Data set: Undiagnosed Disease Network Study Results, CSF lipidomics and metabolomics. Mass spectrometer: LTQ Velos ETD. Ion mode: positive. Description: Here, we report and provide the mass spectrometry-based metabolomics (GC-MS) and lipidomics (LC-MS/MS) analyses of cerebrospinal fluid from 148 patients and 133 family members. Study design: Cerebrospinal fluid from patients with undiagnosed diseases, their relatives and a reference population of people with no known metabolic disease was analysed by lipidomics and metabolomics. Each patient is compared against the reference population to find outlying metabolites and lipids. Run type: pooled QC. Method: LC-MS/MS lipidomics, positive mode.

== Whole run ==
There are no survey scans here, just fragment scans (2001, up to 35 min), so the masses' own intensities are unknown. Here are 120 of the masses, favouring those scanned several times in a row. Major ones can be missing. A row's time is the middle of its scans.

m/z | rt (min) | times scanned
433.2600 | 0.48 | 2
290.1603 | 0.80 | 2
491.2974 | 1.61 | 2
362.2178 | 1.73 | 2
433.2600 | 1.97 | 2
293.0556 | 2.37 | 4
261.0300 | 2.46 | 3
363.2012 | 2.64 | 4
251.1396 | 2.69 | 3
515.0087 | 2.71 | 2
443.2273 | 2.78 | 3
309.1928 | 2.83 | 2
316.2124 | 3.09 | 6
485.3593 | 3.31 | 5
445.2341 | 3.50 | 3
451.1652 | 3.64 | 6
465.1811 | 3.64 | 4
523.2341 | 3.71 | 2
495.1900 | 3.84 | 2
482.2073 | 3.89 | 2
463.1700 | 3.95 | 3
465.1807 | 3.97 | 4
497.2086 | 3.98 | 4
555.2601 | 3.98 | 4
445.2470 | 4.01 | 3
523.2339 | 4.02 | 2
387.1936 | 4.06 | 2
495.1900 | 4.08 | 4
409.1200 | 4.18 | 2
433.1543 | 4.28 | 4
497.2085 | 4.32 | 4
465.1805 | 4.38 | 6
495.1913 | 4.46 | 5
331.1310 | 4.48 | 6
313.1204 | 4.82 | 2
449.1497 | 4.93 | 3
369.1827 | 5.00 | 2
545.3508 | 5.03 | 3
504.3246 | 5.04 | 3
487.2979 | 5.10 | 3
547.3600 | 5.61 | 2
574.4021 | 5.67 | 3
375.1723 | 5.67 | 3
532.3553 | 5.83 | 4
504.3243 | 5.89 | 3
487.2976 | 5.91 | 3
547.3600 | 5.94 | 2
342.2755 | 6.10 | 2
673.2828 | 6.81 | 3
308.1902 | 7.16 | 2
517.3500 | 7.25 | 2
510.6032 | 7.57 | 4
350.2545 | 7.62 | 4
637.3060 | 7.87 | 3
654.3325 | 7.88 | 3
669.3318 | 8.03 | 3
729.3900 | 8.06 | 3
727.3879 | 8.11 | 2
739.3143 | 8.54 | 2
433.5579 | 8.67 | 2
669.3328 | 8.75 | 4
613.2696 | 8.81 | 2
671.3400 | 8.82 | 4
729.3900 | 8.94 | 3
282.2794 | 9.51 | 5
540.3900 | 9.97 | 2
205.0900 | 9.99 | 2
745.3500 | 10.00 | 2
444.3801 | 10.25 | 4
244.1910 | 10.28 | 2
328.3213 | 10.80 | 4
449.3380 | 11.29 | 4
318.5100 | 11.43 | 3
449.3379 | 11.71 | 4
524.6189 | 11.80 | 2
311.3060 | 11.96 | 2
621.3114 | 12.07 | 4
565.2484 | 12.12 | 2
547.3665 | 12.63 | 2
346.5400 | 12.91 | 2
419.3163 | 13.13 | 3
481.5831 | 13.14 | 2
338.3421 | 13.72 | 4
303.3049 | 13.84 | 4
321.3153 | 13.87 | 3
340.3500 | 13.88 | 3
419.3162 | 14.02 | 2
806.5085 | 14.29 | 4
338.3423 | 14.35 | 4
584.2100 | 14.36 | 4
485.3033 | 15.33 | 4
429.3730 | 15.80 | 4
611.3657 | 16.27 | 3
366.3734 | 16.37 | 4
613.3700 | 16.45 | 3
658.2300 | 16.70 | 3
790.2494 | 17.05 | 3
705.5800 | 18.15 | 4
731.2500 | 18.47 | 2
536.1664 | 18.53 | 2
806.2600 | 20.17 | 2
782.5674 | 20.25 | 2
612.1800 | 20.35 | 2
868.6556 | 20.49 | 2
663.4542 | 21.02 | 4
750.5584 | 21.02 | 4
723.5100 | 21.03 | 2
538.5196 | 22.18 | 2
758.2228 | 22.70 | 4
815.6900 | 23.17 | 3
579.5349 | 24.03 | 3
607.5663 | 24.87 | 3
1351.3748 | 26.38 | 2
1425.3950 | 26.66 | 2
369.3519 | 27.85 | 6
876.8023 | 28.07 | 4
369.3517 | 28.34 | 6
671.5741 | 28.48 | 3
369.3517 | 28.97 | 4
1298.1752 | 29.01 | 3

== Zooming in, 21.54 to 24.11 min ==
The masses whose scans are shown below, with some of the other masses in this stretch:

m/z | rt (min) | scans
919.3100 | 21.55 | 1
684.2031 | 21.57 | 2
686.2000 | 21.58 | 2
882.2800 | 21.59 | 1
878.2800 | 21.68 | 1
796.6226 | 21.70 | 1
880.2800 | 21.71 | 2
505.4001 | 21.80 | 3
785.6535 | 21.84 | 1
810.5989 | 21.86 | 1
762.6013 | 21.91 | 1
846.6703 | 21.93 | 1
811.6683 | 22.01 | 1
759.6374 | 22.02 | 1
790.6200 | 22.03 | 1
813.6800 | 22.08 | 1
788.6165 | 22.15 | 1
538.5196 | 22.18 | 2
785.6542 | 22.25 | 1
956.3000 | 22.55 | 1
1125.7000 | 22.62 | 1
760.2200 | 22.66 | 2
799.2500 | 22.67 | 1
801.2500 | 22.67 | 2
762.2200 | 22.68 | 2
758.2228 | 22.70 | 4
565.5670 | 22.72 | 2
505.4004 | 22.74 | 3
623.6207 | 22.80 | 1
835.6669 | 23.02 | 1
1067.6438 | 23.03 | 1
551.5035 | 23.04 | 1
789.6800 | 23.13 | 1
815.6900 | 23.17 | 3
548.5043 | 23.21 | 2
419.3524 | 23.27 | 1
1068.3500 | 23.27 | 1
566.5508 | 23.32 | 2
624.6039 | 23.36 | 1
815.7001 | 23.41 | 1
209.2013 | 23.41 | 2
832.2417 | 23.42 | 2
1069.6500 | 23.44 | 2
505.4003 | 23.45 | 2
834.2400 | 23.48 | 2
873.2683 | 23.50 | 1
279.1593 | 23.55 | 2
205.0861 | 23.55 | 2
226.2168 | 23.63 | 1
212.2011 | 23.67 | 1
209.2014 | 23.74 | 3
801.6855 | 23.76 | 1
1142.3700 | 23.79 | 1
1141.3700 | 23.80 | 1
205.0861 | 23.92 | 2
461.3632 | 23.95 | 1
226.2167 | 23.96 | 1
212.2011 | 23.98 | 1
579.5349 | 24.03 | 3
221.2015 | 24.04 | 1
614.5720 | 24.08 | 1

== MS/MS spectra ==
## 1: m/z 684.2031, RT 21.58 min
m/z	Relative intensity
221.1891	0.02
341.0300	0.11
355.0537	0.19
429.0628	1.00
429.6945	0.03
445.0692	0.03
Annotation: Reads as siloxane background ion. This scan alone may not settle the call.

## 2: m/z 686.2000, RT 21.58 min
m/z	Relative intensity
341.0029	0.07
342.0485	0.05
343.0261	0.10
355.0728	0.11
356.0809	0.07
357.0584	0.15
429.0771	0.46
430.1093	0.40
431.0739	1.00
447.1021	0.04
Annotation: Reads as siloxane background ion. This scan alone may not settle the call.

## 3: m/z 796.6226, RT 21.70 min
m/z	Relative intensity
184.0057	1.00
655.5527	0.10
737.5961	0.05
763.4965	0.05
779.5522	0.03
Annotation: Best ion formula, uncertain: C46H87NO7P+.

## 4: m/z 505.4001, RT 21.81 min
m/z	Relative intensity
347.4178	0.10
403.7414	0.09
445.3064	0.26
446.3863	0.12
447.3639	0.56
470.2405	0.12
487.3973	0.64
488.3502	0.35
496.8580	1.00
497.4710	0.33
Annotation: Best ion formula, uncertain: C30H53N2O4+. This scan alone may not settle the call. Some main peaks are unassigned, so the spectrum may be mixed.

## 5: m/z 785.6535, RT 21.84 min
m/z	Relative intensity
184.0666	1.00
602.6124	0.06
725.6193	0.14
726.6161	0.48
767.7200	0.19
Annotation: Best ion formula, uncertain: C45H90N2O6P+.

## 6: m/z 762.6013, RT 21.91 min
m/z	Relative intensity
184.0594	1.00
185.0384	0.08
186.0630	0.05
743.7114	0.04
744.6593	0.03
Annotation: Best ion formula, uncertain: C42H85NO8P+.

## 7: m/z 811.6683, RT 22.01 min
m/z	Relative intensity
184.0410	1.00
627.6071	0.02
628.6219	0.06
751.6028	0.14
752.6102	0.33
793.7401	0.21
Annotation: Best ion formula, uncertain: C47H92N2O6P+. This scan alone may not settle the call.

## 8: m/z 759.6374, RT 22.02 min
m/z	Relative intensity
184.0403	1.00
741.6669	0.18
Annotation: Best ion formula, uncertain: C43H88N2O6P+. This scan alone may not settle the call.

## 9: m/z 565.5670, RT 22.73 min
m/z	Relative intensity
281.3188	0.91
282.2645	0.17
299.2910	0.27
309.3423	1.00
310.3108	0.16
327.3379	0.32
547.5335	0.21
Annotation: Best ion formula, uncertain: C36H73N2O2+. This scan alone may not settle the call.

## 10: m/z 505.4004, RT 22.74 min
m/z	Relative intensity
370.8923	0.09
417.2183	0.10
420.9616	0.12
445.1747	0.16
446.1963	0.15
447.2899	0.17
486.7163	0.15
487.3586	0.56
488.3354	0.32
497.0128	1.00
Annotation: Best ion formula, uncertain: C30H53N2O4+. This scan alone may not settle the call. Some main peaks are unassigned, so the spectrum may be mixed.

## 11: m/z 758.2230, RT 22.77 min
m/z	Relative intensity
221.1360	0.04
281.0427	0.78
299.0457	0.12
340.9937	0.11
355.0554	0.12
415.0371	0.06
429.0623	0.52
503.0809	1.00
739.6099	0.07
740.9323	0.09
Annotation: Reads as siloxane background ion. This scan alone may not settle the call.

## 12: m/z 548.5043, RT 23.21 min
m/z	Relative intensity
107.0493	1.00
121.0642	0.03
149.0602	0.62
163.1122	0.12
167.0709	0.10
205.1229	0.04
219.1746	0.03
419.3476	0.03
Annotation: [M+NH4]+ of C35H62O3; probably Irganox 1076, CCCCCCCCCCCCCCCCCCOC(=O)CCc1cc(C(C)(C)C)c(O)c(C(C)(C)C)c1 or a near isomer.
Peaks: m/z 167.0709 C9H11O3+ | m/z 163.1122 C11H15O+ | m/z 149.0602 C9H9O2+ | m/z 107.0493 C7H7O+

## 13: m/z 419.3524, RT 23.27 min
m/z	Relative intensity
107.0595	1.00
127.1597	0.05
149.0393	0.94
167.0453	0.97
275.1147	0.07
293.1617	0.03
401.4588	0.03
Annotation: Likely formula C27H46O3 ([M+H]+, ion C27H47O3+). Some main peaks are unassigned, so the spectrum may be mixed.

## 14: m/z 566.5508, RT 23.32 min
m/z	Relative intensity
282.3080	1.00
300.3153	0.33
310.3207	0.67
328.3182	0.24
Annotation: Best ion formula, uncertain: C36H72NO3+. This scan alone may not settle the call. Some main peaks are unassigned, so the spectrum may be mixed.

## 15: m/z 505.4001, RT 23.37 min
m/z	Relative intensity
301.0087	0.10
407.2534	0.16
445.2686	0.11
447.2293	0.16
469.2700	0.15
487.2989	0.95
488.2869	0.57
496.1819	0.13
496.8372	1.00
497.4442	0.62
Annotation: Best ion formula, uncertain: C30H53N2O4+. This scan alone may not settle the call. Some main peaks are unassigned, so the spectrum may be mixed.

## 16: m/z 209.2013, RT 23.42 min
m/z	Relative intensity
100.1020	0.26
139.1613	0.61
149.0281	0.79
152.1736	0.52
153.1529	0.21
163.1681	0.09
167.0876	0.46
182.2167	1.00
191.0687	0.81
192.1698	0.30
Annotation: Composition C13H25N2+; not identified further. This scan alone may not settle the call. Some main peaks are unassigned, so the spectrum may be mixed.

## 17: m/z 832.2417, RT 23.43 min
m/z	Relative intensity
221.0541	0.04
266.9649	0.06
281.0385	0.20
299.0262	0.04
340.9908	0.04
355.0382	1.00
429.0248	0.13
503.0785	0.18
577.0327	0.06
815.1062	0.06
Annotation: Reads as siloxane background ion. This scan alone may not settle the call.

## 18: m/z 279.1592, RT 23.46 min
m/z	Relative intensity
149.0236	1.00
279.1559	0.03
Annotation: Likely formula C16H22O4 ([M+H]+, ion C16H23O4+).
Peaks: m/z 149.0236 C8H5O3+ loss of C8H18O
Possible structures for C16H22O4 [M+H]+ (probability): Dibutyl phthalate, CCCCOC(=O)c1ccccc1C(=O)OCCCC (34%) | Octyl hydrogen phthalate, CCCCCCCCOC(=O)c1ccccc1C(=O)O (6%) | Diisobutyl phthalate, CC(C)COC(=O)c1ccccc1C(=O)OCC(C)C (6%) | something else (54%)

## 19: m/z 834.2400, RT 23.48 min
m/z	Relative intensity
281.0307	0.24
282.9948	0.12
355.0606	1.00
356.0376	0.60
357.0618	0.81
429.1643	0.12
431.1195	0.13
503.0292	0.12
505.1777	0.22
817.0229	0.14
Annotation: Reads as siloxane background ion. This scan alone may not settle the call.

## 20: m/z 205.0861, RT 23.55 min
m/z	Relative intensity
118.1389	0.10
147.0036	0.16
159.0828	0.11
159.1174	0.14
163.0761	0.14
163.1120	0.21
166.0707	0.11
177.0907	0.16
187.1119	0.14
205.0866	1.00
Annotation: Composition C12H13O3+; not identified further. This scan alone may not settle the call.

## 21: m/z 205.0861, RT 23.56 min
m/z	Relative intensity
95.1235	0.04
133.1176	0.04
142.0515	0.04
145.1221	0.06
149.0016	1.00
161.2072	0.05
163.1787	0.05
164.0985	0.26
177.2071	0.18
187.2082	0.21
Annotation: Best ion formula, uncertain: C12H13O3+. This scan alone may not settle the call. Some main peaks are unassigned, so the spectrum may be mixed.

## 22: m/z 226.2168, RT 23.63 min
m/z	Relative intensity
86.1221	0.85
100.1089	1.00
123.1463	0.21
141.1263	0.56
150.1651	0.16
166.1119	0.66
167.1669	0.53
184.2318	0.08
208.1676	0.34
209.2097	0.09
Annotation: Best ion formula, uncertain: C14H28NO+. This scan alone may not settle the call. Some main peaks are unassigned, so the spectrum may be mixed.

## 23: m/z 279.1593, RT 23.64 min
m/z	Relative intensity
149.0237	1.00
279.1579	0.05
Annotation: Likely formula C16H22O4 ([M+H]+, ion C16H23O4+).
Peaks: m/z 279.1579 C16H23O4+ (precursor) | m/z 149.0237 C8H5O3+ loss of C8H18O

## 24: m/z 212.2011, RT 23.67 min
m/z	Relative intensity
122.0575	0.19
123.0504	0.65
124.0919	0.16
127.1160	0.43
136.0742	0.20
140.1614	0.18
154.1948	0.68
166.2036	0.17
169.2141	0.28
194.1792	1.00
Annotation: Best ion formula, uncertain: C13H26NO+.

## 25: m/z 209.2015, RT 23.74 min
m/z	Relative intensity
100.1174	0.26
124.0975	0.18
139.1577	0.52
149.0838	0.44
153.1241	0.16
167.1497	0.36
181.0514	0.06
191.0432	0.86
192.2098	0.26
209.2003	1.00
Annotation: Composition C13H25N2+; not identified further. This scan alone may not settle the call.

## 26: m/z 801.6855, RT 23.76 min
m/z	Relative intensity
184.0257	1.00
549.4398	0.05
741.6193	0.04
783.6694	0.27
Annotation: Best ion formula, uncertain: C46H94N2O6P+. This scan alone may not settle the call.

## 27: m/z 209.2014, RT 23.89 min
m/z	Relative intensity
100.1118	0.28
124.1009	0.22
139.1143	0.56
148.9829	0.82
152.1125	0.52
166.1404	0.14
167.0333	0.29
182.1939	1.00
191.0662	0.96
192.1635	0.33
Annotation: Composition C13H25N2+; not identified further. This scan alone may not settle the call.

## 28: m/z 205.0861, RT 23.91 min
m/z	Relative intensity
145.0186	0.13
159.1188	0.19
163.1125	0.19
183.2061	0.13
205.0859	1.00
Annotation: Composition C12H13O3+; not identified further. This scan alone may not settle the call.

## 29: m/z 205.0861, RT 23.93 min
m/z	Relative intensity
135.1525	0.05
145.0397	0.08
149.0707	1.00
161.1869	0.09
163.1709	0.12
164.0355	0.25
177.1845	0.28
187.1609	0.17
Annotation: Best ion formula, uncertain: C12H13O3+. This scan alone may not settle the call. Some main peaks are unassigned, so the spectrum may be mixed.

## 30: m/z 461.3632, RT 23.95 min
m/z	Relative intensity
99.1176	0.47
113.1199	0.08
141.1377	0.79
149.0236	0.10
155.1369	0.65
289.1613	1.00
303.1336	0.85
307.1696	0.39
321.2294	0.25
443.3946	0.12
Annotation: Best ion formula, uncertain: C29H49O4+. This scan alone may not settle the call. Some main peaks are unassigned, so the spectrum may be mixed.

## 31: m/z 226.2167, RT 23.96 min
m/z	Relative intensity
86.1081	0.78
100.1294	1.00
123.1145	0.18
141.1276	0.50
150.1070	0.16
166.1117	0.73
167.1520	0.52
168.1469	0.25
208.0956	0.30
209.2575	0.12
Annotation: Best ion formula, uncertain: C14H28NO+. This scan alone may not settle the call. Some main peaks are unassigned, so the spectrum may be mixed.

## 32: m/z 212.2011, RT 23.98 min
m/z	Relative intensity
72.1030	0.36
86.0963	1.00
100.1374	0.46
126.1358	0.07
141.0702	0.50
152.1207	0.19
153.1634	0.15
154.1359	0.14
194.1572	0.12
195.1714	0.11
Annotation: Best ion formula, uncertain: C13H26NO+.

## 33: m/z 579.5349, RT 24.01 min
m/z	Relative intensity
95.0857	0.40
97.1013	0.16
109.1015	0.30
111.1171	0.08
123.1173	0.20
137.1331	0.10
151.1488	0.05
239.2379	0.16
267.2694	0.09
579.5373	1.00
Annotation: Best ion formula, uncertain: C37H71O4+.
Peaks: m/z 579.5373 C37H71O4+ (precursor) | m/z 267.2694 C18H35O+ | m/z 239.2379 C16H31O+ | m/z 151.1488 C11H19+ | m/z 137.1331 C10H17+ | m/z 123.1173 C9H15+ | m/z 111.1171 C8H15+ | m/z 109.1015 C8H13+ | m/z 97.1013 C7H13+ | m/z 95.0857 C7H11+

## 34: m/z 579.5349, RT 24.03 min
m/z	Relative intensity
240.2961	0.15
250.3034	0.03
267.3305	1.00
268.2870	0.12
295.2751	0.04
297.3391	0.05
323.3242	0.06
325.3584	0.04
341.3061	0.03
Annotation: Composition C37H71O4+; not identified further. This scan alone may not settle the call.

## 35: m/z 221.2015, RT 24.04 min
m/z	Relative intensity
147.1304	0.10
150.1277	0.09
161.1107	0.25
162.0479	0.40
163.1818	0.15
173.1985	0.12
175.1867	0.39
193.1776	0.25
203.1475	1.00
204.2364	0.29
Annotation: Mass differences fit CH4S to 173.1985. By mass alone: 150.1277 C10H16N+.

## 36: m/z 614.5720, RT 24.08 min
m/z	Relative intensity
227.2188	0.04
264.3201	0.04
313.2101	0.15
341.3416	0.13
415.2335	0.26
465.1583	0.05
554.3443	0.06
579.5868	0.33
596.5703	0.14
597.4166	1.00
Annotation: Best ion formula, uncertain: C37H76NO5+.

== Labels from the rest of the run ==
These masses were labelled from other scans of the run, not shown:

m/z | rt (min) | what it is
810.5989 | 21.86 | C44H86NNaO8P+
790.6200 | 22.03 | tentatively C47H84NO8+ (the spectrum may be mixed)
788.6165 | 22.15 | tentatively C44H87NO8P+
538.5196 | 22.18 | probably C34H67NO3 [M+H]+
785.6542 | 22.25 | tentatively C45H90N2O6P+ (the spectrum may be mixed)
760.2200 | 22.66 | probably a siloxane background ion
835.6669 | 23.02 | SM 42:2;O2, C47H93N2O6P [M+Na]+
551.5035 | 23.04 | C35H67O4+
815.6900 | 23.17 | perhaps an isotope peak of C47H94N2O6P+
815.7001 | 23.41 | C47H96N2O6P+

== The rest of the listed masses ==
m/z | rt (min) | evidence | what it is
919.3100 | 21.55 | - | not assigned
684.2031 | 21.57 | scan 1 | probably a siloxane background ion
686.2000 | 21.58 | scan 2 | probably a siloxane background ion
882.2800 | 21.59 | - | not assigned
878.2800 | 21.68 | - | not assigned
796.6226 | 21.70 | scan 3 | tentatively C46H87NO7P+
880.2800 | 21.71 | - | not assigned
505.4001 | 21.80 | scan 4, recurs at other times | tentatively C30H53N2O4+ (the spectrum may be mixed) (perhaps background, or a peak's tail)
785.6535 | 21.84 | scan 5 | tentatively C45H90N2O6P+
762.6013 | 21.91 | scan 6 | tentatively C42H85NO8P+
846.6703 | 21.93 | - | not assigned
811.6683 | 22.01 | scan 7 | tentatively C47H92N2O6P+
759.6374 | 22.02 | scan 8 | tentatively C43H88N2O6P+
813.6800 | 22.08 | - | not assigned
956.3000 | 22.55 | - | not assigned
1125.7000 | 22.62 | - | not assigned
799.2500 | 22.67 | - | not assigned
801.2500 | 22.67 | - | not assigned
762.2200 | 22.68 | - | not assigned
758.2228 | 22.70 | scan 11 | probably a siloxane background ion
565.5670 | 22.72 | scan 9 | tentatively C36H73N2O2+
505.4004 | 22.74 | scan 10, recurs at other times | tentatively C30H53N2O4+ (the spectrum may be mixed) (perhaps background, or a peak's tail)
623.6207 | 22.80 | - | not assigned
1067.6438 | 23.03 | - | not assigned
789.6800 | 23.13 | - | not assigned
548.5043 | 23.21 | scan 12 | likely Irganox 1076 or an isomer, C35H62O3 [M+NH4]+, usually a lab contaminant
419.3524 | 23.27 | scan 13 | probably C27H46O3 [M+H]+ (the spectrum may be mixed)
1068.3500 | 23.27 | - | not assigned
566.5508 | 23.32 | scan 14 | tentatively C36H72NO3+ (the spectrum may be mixed)
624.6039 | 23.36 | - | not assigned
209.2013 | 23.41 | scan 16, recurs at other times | probably C13H25N2+ (the spectrum may be mixed) (perhaps background, or a peak's tail)
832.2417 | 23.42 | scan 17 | probably a siloxane background ion
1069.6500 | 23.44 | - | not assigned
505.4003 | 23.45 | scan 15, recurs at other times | tentatively C30H53N2O4+ (the spectrum may be mixed) (perhaps background, or a peak's tail)
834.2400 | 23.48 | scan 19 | probably a siloxane background ion
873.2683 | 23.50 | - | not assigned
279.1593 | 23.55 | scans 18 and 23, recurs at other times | probably C16H22O4 [M+H]+ (perhaps background, or a peak's tail)
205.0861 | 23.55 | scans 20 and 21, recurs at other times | probably C12H13O3+ (perhaps background, or a peak's tail)
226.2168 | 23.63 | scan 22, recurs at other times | tentatively C14H28NO+ (the spectrum may be mixed) (perhaps background, or a peak's tail)
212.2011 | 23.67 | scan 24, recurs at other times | tentatively C13H26NO+ (perhaps background, or a peak's tail)
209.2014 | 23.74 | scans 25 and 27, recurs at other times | probably C13H25N2+ (perhaps background, or a peak's tail)
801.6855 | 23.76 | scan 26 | tentatively C46H94N2O6P+
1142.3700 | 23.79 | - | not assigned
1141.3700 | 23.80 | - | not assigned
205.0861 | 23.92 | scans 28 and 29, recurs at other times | probably C12H13O3+ (perhaps background, or a peak's tail)
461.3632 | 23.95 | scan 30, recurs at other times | tentatively C29H49O4+ (the spectrum may be mixed) (perhaps background, or a peak's tail)
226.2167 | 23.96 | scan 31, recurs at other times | tentatively C14H28NO+ (the spectrum may be mixed) (perhaps background, or a peak's tail)
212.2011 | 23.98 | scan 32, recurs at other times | tentatively C13H26NO+ (perhaps background, or a peak's tail)
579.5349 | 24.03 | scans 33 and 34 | tentatively C37H71O4+
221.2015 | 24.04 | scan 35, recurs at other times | not assigned (perhaps background, or a peak's tail)
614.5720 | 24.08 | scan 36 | tentatively C37H76NO5+